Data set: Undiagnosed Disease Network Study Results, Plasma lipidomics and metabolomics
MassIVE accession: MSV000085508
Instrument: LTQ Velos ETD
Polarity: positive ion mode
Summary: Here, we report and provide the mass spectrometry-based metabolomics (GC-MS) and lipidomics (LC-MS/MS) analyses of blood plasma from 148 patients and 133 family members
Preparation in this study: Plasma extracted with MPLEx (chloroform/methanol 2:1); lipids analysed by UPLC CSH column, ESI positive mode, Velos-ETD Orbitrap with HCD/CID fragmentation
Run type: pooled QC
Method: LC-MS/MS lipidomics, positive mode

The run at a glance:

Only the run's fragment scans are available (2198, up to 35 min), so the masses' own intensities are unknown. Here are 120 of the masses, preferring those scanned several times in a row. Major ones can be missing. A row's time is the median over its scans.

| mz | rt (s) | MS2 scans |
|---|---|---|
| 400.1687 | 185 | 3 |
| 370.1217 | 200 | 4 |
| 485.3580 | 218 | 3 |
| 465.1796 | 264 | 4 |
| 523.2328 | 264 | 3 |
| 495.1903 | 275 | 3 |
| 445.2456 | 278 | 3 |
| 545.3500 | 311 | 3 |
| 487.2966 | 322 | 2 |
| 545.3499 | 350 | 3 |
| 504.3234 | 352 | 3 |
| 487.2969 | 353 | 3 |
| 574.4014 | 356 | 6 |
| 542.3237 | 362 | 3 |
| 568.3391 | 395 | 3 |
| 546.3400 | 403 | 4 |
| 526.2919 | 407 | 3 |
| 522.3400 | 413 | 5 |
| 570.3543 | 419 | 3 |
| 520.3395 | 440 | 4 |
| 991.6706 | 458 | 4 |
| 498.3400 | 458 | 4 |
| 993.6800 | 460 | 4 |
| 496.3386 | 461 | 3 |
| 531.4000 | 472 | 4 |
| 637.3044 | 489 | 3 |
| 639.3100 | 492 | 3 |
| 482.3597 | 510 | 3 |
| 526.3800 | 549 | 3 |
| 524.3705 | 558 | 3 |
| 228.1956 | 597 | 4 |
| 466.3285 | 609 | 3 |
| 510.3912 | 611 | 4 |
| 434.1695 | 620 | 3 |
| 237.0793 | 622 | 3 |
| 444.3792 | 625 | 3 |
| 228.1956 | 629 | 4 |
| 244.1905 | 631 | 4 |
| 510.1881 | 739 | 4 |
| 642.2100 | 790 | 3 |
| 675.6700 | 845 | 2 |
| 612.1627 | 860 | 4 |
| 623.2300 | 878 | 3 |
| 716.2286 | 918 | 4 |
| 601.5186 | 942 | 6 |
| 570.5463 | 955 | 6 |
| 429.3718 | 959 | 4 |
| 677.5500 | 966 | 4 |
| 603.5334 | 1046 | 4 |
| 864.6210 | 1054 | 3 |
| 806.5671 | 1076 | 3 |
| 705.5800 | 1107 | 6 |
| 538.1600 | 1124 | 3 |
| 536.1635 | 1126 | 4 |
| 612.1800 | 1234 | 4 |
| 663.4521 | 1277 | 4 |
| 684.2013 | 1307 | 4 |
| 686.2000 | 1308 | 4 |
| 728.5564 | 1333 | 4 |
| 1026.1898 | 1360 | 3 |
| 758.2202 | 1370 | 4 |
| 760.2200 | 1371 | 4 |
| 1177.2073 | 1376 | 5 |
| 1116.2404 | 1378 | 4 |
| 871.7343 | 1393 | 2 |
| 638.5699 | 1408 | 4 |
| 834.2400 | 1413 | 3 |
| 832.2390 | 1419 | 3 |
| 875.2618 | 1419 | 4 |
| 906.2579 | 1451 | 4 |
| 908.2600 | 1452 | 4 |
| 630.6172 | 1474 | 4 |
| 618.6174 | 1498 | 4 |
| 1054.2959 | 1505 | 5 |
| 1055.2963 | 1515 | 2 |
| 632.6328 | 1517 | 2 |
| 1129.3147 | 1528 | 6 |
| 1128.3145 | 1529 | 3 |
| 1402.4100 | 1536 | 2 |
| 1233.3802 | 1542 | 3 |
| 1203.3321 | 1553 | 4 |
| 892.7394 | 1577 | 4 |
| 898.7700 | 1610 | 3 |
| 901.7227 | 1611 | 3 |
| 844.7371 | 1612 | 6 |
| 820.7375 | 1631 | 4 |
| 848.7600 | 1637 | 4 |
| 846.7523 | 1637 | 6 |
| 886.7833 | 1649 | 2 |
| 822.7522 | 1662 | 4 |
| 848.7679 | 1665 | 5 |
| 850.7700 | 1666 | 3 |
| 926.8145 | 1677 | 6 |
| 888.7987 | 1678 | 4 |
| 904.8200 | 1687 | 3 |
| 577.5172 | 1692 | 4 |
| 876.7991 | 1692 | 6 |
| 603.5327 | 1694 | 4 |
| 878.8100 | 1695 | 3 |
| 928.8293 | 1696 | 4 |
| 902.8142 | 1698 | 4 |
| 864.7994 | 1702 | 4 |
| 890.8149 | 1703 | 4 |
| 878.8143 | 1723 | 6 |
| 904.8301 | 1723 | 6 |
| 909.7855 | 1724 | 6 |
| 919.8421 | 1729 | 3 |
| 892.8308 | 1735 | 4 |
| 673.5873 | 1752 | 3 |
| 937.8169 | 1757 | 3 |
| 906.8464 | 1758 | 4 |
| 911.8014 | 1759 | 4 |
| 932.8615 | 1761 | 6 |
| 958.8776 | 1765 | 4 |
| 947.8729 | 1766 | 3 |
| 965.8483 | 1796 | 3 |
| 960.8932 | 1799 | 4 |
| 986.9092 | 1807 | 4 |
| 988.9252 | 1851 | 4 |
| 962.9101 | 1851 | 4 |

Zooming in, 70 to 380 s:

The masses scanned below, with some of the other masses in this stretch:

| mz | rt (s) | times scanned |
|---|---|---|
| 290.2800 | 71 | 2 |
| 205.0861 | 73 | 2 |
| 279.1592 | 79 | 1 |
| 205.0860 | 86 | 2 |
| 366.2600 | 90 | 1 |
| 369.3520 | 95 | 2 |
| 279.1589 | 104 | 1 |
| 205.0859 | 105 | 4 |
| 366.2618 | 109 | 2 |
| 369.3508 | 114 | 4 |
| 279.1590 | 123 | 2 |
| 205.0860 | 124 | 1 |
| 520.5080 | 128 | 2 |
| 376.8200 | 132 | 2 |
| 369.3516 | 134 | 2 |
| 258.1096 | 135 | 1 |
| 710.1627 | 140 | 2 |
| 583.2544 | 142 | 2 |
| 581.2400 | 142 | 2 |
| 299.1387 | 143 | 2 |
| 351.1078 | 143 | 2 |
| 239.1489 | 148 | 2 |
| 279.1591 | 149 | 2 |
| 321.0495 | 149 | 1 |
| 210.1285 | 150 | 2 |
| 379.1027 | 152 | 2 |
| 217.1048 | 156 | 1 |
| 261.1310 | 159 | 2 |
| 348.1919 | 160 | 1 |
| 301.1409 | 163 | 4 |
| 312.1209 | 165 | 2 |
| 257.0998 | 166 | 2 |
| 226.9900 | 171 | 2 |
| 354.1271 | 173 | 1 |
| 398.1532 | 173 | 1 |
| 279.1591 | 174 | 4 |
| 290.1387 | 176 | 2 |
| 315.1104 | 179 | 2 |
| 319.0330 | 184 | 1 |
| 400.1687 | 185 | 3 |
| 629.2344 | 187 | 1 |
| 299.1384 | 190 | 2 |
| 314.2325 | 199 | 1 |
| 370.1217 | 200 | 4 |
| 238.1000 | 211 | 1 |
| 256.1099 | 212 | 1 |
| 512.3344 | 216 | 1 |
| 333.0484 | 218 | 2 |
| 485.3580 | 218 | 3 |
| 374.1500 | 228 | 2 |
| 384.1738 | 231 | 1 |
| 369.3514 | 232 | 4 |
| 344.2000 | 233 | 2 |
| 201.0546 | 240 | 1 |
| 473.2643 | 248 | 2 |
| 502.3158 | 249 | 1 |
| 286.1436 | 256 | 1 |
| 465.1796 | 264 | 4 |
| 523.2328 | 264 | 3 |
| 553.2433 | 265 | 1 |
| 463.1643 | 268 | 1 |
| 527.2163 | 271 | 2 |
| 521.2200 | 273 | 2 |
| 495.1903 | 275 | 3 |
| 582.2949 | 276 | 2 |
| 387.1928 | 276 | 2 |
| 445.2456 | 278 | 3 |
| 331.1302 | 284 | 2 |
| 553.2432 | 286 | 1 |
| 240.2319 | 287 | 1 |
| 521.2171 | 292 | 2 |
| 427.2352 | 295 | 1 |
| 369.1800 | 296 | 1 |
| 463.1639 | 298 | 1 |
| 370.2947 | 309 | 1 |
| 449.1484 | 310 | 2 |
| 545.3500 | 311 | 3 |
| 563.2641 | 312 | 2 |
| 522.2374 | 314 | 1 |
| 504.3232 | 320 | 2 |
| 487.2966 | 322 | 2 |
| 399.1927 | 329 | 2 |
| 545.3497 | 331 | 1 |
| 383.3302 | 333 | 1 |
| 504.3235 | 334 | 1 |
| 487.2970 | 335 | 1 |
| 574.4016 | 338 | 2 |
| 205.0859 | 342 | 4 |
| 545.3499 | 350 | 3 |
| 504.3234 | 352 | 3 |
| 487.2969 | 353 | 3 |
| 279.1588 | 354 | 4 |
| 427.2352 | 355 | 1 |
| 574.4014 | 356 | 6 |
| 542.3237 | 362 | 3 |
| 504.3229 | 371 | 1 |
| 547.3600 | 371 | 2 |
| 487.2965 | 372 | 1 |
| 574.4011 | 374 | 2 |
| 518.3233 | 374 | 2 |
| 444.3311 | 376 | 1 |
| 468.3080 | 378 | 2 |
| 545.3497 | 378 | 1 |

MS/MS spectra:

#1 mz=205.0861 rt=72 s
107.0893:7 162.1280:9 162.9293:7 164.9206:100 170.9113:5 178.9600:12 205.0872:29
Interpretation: Reads as inorganic or metal-containing ion. This scan alone may not settle the call. Confidence 0.78.

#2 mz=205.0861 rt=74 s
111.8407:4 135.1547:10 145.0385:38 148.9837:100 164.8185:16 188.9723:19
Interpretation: Tentative composition C12H13O3+. This scan alone may not settle the call. Much of the strong signal is not assigned to this ion.

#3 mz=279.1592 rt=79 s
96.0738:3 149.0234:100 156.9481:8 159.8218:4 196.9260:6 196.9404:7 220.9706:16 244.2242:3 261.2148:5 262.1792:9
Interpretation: Likely formula C16H22O4 ([M+H]+, ion C16H23O4+). Confidence 0.89. Likely class: Benzene and substituted derivatives. This scan alone may not settle the call.
Peak formulas, by exact mass: 149.0234: C8H5O3+

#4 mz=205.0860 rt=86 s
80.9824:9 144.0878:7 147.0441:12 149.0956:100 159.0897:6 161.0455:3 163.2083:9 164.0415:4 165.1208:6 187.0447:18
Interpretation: Tentative composition C12H13O3+. This scan alone may not settle the call. Confidence 0.54.
Peak formulas, by exact mass: 147.0441: C9H7O2+; 149.0956: C10H13O+

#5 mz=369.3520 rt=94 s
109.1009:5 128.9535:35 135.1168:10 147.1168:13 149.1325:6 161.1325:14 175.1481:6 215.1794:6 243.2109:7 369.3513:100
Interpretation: Tentatively Cholesterol, CC(C)CCCC(C)C1CCC2C3CC=C4CC(O)CCC4(C)C3CCC12C (C27H46O, [M+H-H2O]+). Confidence 0.60. Likely class: Steroids and steroid derivatives.
Peak formulas, by exact mass: 109.1009: C8H13+; 135.1168: C10H15+; 147.1168: C11H15+; 149.1325: C11H17+; 161.1325: C12H17+; 175.1481: C13H19+; 215.1794: C16H23+; 243.2109: C18H27+; 369.3513: precursor
Candidates for C27H46O [M+H-H2O]+, with the chance of each: 60% Cholesterol, CC(C)CCCC(C)C1CCC2C3CC=C4CC(O)CCC4(C)C3CCC12C; 40% none of these

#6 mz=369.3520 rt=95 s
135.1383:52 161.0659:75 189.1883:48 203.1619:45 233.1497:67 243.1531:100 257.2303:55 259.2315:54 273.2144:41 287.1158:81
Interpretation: The ion is C27H45+. This scan alone may not settle the call. Much of the strong signal is not assigned to this ion.

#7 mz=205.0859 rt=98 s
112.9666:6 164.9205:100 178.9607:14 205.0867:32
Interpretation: Reads as inorganic or metal-containing ion. This scan alone may not settle the call. Confidence 0.78.

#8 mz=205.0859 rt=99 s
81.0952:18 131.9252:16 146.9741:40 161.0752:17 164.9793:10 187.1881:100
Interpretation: Reads as inorganic or metal-containing ion. This scan alone may not settle the call. Confidence 0.78.

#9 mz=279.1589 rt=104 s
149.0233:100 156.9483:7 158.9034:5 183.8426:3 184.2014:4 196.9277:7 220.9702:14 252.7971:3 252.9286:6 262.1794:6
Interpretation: Likely formula C16H22O4 ([M+H]+, ion C16H23O4+). Confidence 0.91. Likely class: Benzene and substituted derivatives. This scan alone may not settle the call.
Peak formulas, by exact mass: 149.0233: C8H5O3+

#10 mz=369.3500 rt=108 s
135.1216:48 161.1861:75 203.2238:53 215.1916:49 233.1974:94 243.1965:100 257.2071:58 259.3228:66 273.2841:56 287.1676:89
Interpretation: The ion is C27H45+. This scan alone may not settle the call. Much of the strong signal is not assigned to this ion.

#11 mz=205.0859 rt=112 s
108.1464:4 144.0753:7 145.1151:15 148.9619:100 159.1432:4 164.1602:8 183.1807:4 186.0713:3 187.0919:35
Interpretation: Tentative composition C12H13O3+. This scan alone may not settle the call. Much of the strong signal is not assigned to this ion.

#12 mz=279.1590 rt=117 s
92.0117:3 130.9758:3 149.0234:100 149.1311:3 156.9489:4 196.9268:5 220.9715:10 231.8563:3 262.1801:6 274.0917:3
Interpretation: Likely formula C16H22O4 ([M+H]+, ion C16H23O4+). Confidence 0.96. Likely class: Benzene and substituted derivatives.
Peak formulas, by exact mass: 149.0234: C8H5O3+

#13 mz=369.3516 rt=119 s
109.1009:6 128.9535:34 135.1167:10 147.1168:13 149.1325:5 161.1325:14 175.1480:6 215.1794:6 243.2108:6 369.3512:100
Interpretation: Tentatively Cholesterol, CC(C)CCCC(C)C1CCC2C3CC=C4CC(O)CCC4(C)C3CCC12C (C27H46O, [M+H-H2O]+). Confidence 0.60. Likely class: Steroids and steroid derivatives.
Peak formulas, by exact mass: 109.1009: C8H13+; 135.1167: C10H15+; 147.1168: C11H15+; 149.1325: C11H17+; 161.1325: C12H17+; 175.1480: C13H19+; 215.1794: C16H23+; 243.2108: C18H27+; 369.3512: precursor
Candidates for C27H46O [M+H-H2O]+, with the chance of each: 60% Cholesterol, CC(C)CCCC(C)C1CCC2C3CC=C4CC(O)CCC4(C)C3CCC12C; 40% none of these

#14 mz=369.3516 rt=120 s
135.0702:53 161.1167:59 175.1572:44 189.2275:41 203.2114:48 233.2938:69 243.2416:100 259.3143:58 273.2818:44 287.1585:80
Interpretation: The ion is C27H45+. This scan alone may not settle the call. Much of the strong signal is not assigned to this ion.

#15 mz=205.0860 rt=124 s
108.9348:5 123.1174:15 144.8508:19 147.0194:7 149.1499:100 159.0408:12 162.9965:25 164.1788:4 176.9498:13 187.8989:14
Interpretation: Tentative composition C12H13O3+. This scan alone may not settle the call. Much of the strong signal is not assigned to this ion.

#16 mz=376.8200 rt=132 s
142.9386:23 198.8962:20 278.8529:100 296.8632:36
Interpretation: Reads as inorganic or metal-containing ion. Confidence 0.80.

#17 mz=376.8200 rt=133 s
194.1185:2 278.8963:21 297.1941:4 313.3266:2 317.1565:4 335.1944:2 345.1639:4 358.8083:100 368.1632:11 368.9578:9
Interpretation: Reads as inorganic or metal-containing ion. This scan alone may not settle the call. Confidence 0.78.

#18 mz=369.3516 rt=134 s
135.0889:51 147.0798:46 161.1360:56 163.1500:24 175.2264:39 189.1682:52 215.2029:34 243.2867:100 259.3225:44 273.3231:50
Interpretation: The ion is C27H45+. This scan alone may not settle the call. Much of the strong signal is not assigned to this ion.

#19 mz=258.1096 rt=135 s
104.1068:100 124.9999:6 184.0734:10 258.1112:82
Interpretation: The ion is C8H21NO6P+. Confidence 0.99. Likely class: Glycerophospholipids.
Peak formulas, by exact mass: 104.1068: C5H14NO+; 124.9999: C2H6O4P+; 184.0734: C5H15NO4P+; 258.1112: precursor

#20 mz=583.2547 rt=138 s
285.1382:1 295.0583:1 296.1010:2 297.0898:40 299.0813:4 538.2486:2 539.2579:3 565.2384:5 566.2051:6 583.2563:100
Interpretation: Tentative composition C33H35N4O6+. This scan alone may not settle the call. Confidence 0.81.
Peak formulas, by exact mass: 297.0898: C21H13O2+; 299.0813: C19H11N2O2+; 583.2563: precursor

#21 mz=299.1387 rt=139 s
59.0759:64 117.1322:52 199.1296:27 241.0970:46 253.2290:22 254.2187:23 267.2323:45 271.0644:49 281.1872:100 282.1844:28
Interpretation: Tentative composition C17H19N2O3+. This scan alone may not settle the call. Much of the strong signal is not assigned to this ion.

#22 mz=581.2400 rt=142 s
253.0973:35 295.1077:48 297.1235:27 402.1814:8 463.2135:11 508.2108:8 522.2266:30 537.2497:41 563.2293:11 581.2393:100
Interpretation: Likely formula C33H32N4O6 ([M+H]+, ion C33H33N4O6+). Confidence 0.75. Likely class: Tetrapyrroles and derivatives.
Peak formulas, by exact mass: 253.0973: C15H13N2O2+; 295.1077: C17H15N2O3+; 297.1235: C17H17N2O3+; 402.1814: C24H24N3O3+; 463.2135: C29H27N4O2+; 508.2108: C32H30NO5+; 537.2497: C32H33N4O4+; 563.2293: C33H31N4O5+; 581.2393: precursor

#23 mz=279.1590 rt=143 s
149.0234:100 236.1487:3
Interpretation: Likely formula C16H22O4 ([M+H]+, ion C16H23O4+). Confidence 0.70. Likely class: Benzene and substituted derivatives.
Peak formulas, by exact mass: 149.0234: C8H5O3+
Candidates for C16H22O4 [M+H]+, with the chance of each: 18% Dibutyl phthalate, CCCCOC(=O)c1ccccc1C(=O)OCCCC; 6% Diisobutyl phthalate, CC(C)COC(=O)c1ccccc1C(=O)OCC(C)C; 5% Octyl hydrogen phthalate, CCCCCCCCOC(=O)c1ccccc1C(=O)O; 71% none of these

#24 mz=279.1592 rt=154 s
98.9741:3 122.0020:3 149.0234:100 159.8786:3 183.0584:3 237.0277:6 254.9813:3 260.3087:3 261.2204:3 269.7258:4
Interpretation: Likely formula C16H22O4 ([M+H]+, ion C16H23O4+). Confidence 0.92. Likely class: Benzene and substituted derivatives. This scan alone may not settle the call.
Peak formulas, by exact mass: 149.0234: C8H5O3+

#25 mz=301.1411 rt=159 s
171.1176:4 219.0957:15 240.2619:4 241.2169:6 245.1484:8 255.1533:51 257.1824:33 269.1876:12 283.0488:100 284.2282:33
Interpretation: Tentative composition C16H22NaO4+. Another ion of the same compound would help confirm this. Much of the strong signal is not assigned to this ion.

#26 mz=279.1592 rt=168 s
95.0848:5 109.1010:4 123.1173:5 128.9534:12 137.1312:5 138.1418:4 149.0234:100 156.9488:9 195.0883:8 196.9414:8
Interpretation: Likely formula C16H22O4 ([M+H]+, ion C16H23O4+). Confidence 0.90. Likely class: Benzene and substituted derivatives. This scan alone may not settle the call.
Peak formulas, by exact mass: 95.0848: C7H11+; 109.1010: C8H13+; 123.1173: C9H15+; 149.0234: C8H5O3+
Candidates for C16H22O4 [M+H]+, with the chance of each: 29% Dibutyl phthalate, CCCCOC(=O)c1ccccc1C(=O)OCCCC; 9% Diisobutyl phthalate, CC(C)COC(=O)c1ccccc1C(=O)OCC(C)C; 6% MEHP, CCCCC(CC)COC(=O)c1ccccc1C(=O)O; 4% Octyl hydrogen phthalate, CCCCCCCCOC(=O)c1ccccc1C(=O)O; 52% none of these

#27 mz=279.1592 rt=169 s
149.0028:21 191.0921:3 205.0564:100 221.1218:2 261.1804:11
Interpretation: Tentative composition C16H23O4+. This scan alone may not settle the call. Much of the strong signal is not assigned to this ion.

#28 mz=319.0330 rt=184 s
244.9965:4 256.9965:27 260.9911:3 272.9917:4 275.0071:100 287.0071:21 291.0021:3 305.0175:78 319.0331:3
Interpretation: Ranked ion formulas (unconfirmed): C8H15O11S+, score 0.32. Mass differences fit CH4O to 287.0071.

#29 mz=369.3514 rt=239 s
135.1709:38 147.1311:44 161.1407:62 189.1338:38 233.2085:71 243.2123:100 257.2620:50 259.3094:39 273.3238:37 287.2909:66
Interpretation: The ion is C27H45+. This scan alone may not settle the call. Much of the strong signal is not assigned to this ion.

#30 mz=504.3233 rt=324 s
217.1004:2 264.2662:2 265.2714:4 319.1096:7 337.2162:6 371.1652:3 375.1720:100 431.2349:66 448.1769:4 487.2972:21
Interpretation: Tentative composition C29H47NO4P+. Confidence 0.59.
Peak formulas, by exact mass: 319.1096: C17H20O4P+; 375.1720: C21H28O4P+; 431.2349: C25H36O4P+; 487.2972: C29H44O4P+
Candidates for C29H43O4P [M+NH4]+, with the chance of each: 47% CC(C)(C)c1cc2c(c(C(C)(C)C)c1)OP(=O)(O)Oc1c(cc(C(C)(C)C)cc1C(C)(C)C)C2; 53% none of these

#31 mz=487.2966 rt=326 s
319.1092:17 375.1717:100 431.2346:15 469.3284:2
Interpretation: Tentatively CC(C)(C)c1cc2c(c(C(C)(C)C)c1)OP(=O)(O)Oc1c(cc(C(C)(C)C)cc1C(C)(C)C)C2 (C29H43O4P, [M+H]+). Confidence 0.53. Likely class: Organic phosphoric acids and derivatives.
Peak formulas, by exact mass: 319.1092: C17H20O4P+; 375.1717: C21H28O4P+; 431.2346: C25H36O4P+
Candidates for C29H43O4P [M+H]+, with the chance of each: 53% CC(C)(C)c1cc2c(c(C(C)(C)C)c1)OP(=O)(O)Oc1c(cc(C(C)(C)C)cc1C(C)(C)C)C2; 4% CC(C)(C)c1ccc2c(C(C)(C)C)c1Cc1c(C(C)(C)C)ccc(c1C(C)(C)C)OP(=O)(O)O2; 4% COP1(=O)Oc2c(cc(C(C)(C)C)cc2C(C)(C)C)-c2cc(C(C)(C)C)cc(C(C)(C)C)c2O1; 4% CC(C)(C)c1cc2c(c(C(C)(C)C)c1)Cc1c(cc(C(C)(C)C)cc1C(C)(C)C)OP(=O)(O)O2; 35% none of these

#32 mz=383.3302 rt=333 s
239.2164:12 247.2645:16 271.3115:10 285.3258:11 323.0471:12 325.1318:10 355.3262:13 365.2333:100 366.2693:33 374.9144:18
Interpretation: Tentative composition C27H43O+. This scan alone may not settle the call.

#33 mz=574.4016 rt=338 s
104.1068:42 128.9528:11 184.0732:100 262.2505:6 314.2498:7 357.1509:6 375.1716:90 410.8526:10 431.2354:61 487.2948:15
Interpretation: Ranked ion formulas (unconfirmed): C34H57NO4P+, score 0.10. By mass alone: 104.1068 C5H14NO+.

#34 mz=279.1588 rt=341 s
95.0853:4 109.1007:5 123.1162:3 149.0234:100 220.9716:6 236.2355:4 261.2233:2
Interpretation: [M+H]+ of C16H22O4; a weak lead is Dibutyl phthalate, CCCCOC(=O)c1ccccc1C(=O)OCCCC or something close to it. Confidence 0.51. Likely class: Benzene and substituted derivatives.
Peak formulas, by exact mass: 95.0853: C7H11+; 109.1007: C8H13+; 149.0234: C8H5O3+

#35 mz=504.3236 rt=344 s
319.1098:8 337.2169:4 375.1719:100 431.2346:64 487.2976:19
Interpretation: Tentative composition C29H47NO4P+. Confidence 0.59.
Peak formulas, by exact mass: 319.1098: C17H20O4P+; 375.1719: C21H28O4P+; 431.2346: C25H36O4P+; 487.2976: C29H44O4P+
Candidates for C29H43O4P [M+NH4]+, with the chance of each: 47% CC(C)(C)c1cc2c(c(C(C)(C)C)c1)OP(=O)(O)Oc1c(cc(C(C)(C)C)cc1C(C)(C)C)C2; 53% none of these

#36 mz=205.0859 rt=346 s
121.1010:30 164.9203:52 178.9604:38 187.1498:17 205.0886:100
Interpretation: Reads as inorganic or metal-containing ion. This scan alone may not settle the call. Confidence 0.78.

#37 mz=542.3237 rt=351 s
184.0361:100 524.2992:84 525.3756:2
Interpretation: Probably LPC 20:5, C28H48NO7P, as [M+H]+. This scan alone may not settle the call. Confidence 0.73.
Peak formulas, by exact mass: 184.0361: C4H11NO5P+

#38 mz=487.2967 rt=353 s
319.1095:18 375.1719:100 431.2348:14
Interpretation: Tentatively CC(C)(C)c1cc2c(c(C(C)(C)C)c1)OP(=O)(O)Oc1c(cc(C(C)(C)C)cc1C(C)(C)C)C2 (C29H43O4P, [M+H]+). Confidence 0.54. Likely class: Organic phosphoric acids and derivatives.
Peak formulas, by exact mass: 319.1095: C17H20O4P+; 375.1719: C21H28O4P+; 431.2348: C25H36O4P+
Candidates for C29H43O4P [M+H]+, with the chance of each: 54% CC(C)(C)c1cc2c(c(C(C)(C)C)c1)OP(=O)(O)Oc1c(cc(C(C)(C)C)cc1C(C)(C)C)C2; 4% CC(C)(C)c1ccc2c(C(C)(C)C)c1Cc1c(C(C)(C)C)ccc(c1C(C)(C)C)OP(=O)(O)O2; 4% COP1(=O)Oc2c(cc(C(C)(C)C)cc2C(C)(C)C)-c2cc(C(C)(C)C)cc(C(C)(C)C)c2O1; 4% CC(C)(C)c1cc2c(c(C(C)(C)C)c1)Cc1c(cc(C(C)(C)C)cc1C(C)(C)C)OP(=O)(O)O2; 34% none of these

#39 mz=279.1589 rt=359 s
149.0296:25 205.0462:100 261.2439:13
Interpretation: The ion is C16H23O4+. This scan alone may not settle the call. Much of the strong signal is not assigned to this ion.

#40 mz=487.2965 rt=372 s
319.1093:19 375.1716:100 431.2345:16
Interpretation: Tentatively CC(C)(C)c1cc2c(c(C(C)(C)C)c1)OP(=O)(O)Oc1c(cc(C(C)(C)C)cc1C(C)(C)C)C2 (C29H43O4P, [M+H]+). Confidence 0.54. Likely class: Organic phosphoric acids and derivatives.
Peak formulas, by exact mass: 319.1093: C17H20O4P+; 375.1716: C21H28O4P+; 431.2345: C25H36O4P+
Candidates for C29H43O4P [M+H]+, with the chance of each: 54% CC(C)(C)c1cc2c(c(C(C)(C)C)c1)OP(=O)(O)Oc1c(cc(C(C)(C)C)cc1C(C)(C)C)C2; 4% CC(C)(C)c1ccc2c(C(C)(C)C)c1Cc1c(C(C)(C)C)ccc(c1C(C)(C)C)OP(=O)(O)O2; 4% COP1(=O)Oc2c(cc(C(C)(C)C)cc2C(C)(C)C)-c2cc(C(C)(C)C)cc(C(C)(C)C)c2O1; 4% CC(C)(C)c1cc2c(c(C(C)(C)C)c1)Cc1c(cc(C(C)(C)C)cc1C(C)(C)C)OP(=O)(O)O2; 34% none of these

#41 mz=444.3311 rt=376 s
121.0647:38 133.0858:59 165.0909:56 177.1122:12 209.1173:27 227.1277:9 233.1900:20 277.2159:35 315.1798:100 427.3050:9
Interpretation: Likely CC(C)(C)CC(C)(C)c1ccc(OCCOCCOCCOCCOCCO)cc1 (C24H42O6, [M+NH4]+). Confidence 0.71. Likely class: Benzene and substituted derivatives.
Peak formulas, by exact mass: 121.0647: C8H9O+; 165.0909: C10H13O2+; 209.1173: C12H17O3+; 227.1277: C12H19O4+; 233.1900: C16H25O+ (piece *CCOc1ccc(C(C)(C)CC(C)(C)C)cc1); 315.1798: C16H27O6+ (piece *c1ccc(OCCOCCOCCOCCOCCO)cc1); 427.3050: C24H43O6+
Candidates for C24H42O6 [M+NH4]+, with the chance of each: 71% CC(C)(C)CC(C)(C)c1ccc(OCCOCCOCCOCCOCCO)cc1; 4% CCCCCC(C)(C)c1ccc(OCCOCCOCCOCCOCCO)cc1; 25% none of these

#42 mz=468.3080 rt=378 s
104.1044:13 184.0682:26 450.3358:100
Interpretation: The ion is C22H47NO7P+. Much of the strong signal is not assigned to this ion.

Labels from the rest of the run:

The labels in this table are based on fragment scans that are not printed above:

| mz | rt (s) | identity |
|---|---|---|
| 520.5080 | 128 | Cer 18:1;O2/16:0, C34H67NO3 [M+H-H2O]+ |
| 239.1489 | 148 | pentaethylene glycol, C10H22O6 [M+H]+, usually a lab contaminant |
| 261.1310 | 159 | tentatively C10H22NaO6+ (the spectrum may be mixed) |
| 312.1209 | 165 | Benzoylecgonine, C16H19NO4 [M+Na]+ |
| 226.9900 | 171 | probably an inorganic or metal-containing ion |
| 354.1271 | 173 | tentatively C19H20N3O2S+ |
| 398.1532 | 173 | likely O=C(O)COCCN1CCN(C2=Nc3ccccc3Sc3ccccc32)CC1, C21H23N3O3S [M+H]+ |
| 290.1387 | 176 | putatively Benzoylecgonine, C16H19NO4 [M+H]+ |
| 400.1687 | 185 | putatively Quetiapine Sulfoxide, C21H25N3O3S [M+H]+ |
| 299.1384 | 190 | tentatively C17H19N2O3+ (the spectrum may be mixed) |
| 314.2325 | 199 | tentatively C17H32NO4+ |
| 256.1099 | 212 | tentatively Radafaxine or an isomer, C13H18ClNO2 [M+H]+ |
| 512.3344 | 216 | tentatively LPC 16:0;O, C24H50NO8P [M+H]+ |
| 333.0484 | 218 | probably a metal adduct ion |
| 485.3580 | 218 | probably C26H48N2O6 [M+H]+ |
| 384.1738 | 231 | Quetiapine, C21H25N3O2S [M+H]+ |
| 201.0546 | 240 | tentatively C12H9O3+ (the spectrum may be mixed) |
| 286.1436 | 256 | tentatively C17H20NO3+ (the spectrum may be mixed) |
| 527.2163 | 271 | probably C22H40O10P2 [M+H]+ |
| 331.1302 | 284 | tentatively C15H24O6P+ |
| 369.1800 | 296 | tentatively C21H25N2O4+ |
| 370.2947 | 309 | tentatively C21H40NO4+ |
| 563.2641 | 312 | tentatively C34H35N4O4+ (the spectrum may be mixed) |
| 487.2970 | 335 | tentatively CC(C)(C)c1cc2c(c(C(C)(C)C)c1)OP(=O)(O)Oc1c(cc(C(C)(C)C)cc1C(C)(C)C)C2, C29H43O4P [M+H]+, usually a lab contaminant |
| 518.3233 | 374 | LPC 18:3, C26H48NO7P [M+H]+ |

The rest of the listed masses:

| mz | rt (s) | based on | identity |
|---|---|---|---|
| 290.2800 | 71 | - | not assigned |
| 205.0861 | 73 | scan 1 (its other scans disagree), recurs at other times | probably an inorganic or metal-containing ion (perhaps background, or a peak's tail) |
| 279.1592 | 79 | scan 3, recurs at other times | probably C16H22O4 [M+H]+ (perhaps background, or a peak's tail) |
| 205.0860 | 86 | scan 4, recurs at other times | tentatively C12H13O3+ (perhaps background, or a peak's tail) |
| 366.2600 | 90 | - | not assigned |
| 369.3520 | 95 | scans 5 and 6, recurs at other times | tentatively Cholesterol, C27H46O [M+H-H2O]+ (perhaps background, or a peak's tail) |
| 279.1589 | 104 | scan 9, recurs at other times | probably C16H22O4 [M+H]+ (perhaps background, or a peak's tail) |
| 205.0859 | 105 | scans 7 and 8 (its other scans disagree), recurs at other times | probably an inorganic or metal-containing ion (perhaps background, or a peak's tail) |
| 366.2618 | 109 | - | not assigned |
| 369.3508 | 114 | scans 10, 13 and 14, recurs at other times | tentatively Cholesterol, C27H46O [M+H-H2O]+ (perhaps background, or a peak's tail) |
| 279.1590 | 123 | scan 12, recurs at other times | probably C16H22O4 [M+H]+ (perhaps background, or a peak's tail) |
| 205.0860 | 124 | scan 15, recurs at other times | tentatively C12H13O3+ (the spectrum may be mixed) (perhaps background, or a peak's tail) |
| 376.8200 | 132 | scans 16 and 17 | probably an inorganic or metal-containing ion |
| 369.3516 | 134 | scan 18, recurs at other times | probably C27H45+ (the spectrum may be mixed) (perhaps background, or a peak's tail) |
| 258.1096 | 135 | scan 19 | C8H21NO6P+ |
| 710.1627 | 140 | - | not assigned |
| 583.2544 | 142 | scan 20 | tentatively C33H35N4O6+ |
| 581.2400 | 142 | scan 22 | probably C33H32N4O6 [M+H]+ |
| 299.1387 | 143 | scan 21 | tentatively C17H19N2O3+ (the spectrum may be mixed) |
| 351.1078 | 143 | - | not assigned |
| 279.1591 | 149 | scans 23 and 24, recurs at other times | probably C16H22O4 [M+H]+ (perhaps background, or a peak's tail) |
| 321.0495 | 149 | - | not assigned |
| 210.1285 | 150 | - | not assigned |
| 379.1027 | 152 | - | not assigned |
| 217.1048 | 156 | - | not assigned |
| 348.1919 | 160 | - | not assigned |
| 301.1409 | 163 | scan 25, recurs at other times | tentatively C16H22NaO4+ (the spectrum may be mixed) (perhaps background, or a peak's tail) |
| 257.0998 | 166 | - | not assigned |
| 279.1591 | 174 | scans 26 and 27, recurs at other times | probably C16H22O4 [M+H]+ (perhaps background, or a peak's tail) |
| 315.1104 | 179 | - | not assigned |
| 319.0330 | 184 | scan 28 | not assigned |
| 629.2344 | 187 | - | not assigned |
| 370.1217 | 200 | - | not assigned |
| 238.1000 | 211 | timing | probably [M+H-H2O]+ of the molecule that gives 256.1099 (tentatively Radafaxine or an isomer) |
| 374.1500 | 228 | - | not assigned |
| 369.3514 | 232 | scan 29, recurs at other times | probably C27H45+ (the spectrum may be mixed) (perhaps background, or a peak's tail) |
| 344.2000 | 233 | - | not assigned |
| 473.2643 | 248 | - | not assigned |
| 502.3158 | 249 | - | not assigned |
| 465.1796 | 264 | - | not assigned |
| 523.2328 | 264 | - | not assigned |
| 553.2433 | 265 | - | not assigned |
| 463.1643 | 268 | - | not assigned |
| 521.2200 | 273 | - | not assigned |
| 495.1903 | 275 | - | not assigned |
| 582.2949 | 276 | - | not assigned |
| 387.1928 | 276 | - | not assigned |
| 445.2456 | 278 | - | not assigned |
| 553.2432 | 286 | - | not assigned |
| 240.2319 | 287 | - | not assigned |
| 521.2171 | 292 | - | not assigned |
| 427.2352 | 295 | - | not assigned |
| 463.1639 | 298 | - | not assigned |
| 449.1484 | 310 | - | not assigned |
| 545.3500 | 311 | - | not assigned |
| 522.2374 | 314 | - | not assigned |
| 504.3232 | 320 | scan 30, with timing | probably [M+NH4]+ of the molecule that gives 487.2966 (C29H43O4P), usually a lab contaminant |
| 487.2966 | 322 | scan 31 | tentatively CC(C)(C)c1cc2c(c(C(C)(C)C)c1)OP(=O)(O)Oc1c(cc(C(C)(C)C)cc1C(C)(C)C)C2, C29H43O4P [M+H]+, usually a lab contaminant |
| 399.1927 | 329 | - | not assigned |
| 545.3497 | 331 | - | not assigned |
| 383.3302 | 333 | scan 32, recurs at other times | tentatively C27H43O+ (perhaps background, or a peak's tail) |
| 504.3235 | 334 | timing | probably [M+NH4]+ of the molecule that gives 487.2970 (C29H43O4P), usually a lab contaminant |
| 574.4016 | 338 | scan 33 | not assigned |
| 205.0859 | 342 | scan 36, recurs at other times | probably an inorganic or metal-containing ion (perhaps background, or a peak's tail) |
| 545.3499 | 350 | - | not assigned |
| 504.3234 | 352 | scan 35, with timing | probably [M+NH4]+ of the molecule that gives 487.2969 (C29H43O4P), usually a lab contaminant |
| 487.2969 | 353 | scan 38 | tentatively CC(C)(C)c1cc2c(c(C(C)(C)C)c1)OP(=O)(O)Oc1c(cc(C(C)(C)C)cc1C(C)(C)C)C2, C29H43O4P [M+H]+, usually a lab contaminant |
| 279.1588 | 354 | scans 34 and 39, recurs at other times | tentatively Dibutyl phthalate or an isomer, C16H22O4 [M+H]+, usually a lab contaminant (perhaps background, or a peak's tail) |
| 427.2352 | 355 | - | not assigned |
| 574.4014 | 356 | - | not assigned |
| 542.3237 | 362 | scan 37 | likely LPC 20:5, C28H48NO7P [M+H]+ |
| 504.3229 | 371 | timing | probably [M+NH4]+ of the molecule that gives 487.2965 (C29H43O4P), usually a lab contaminant |
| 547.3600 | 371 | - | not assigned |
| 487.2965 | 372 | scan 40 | tentatively CC(C)(C)c1cc2c(c(C(C)(C)C)c1)OP(=O)(O)Oc1c(cc(C(C)(C)C)cc1C(C)(C)C)C2, C29H43O4P [M+H]+, usually a lab contaminant |
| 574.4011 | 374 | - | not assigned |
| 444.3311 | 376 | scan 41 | likely CC(C)(C)CC(C)(C)c1ccc(OCCOCCOCCOCCOCCO)cc1, C24H42O6 [M+NH4]+, usually a lab contaminant |
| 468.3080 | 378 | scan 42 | probably C22H47NO7P+ (the spectrum may be mixed) |
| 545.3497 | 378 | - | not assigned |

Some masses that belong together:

- At 212 s, 2 masses probably come from one molecule, tentatively Radafaxine or an isomer (C13H18ClNO2): 256.1099 [M+H]+ and 238.1000 [M+H-H2O]+.
- At 322 s, 2 masses probably come from one molecule, tentatively CC(C)(C)c1cc2c(c(C(C)(C)C)c1)OP(=O)(O)Oc1c(cc(C(C)(C)C)cc1C(C)(C)C)C2 (C29H43O4P), usually a lab contaminant: 487.2966 [M+H]+ and 504.3232 [M+NH4]+.
- At 335 s, 2 masses probably come from one molecule, tentatively CC(C)(C)c1cc2c(c(C(C)(C)C)c1)OP(=O)(O)Oc1c(cc(C(C)(C)C)cc1C(C)(C)C)C2 (C29H43O4P), usually a lab contaminant: 487.2970 [M+H]+ and 504.3235 [M+NH4]+.
- At 353 s, 2 masses probably come from one molecule, tentatively CC(C)(C)c1cc2c(c(C(C)(C)C)c1)OP(=O)(O)Oc1c(cc(C(C)(C)C)cc1C(C)(C)C)C2 (C29H43O4P), usually a lab contaminant: 487.2969 [M+H]+ and 504.3234 [M+NH4]+.
- At 372 s, 2 masses probably come from one molecule, tentatively CC(C)(C)c1cc2c(c(C(C)(C)C)c1)OP(=O)(O)Oc1c(cc(C(C)(C)C)cc1C(C)(C)C)C2 (C29H43O4P), usually a lab contaminant: 487.2965 [M+H]+ and 504.3229 [M+NH4]+.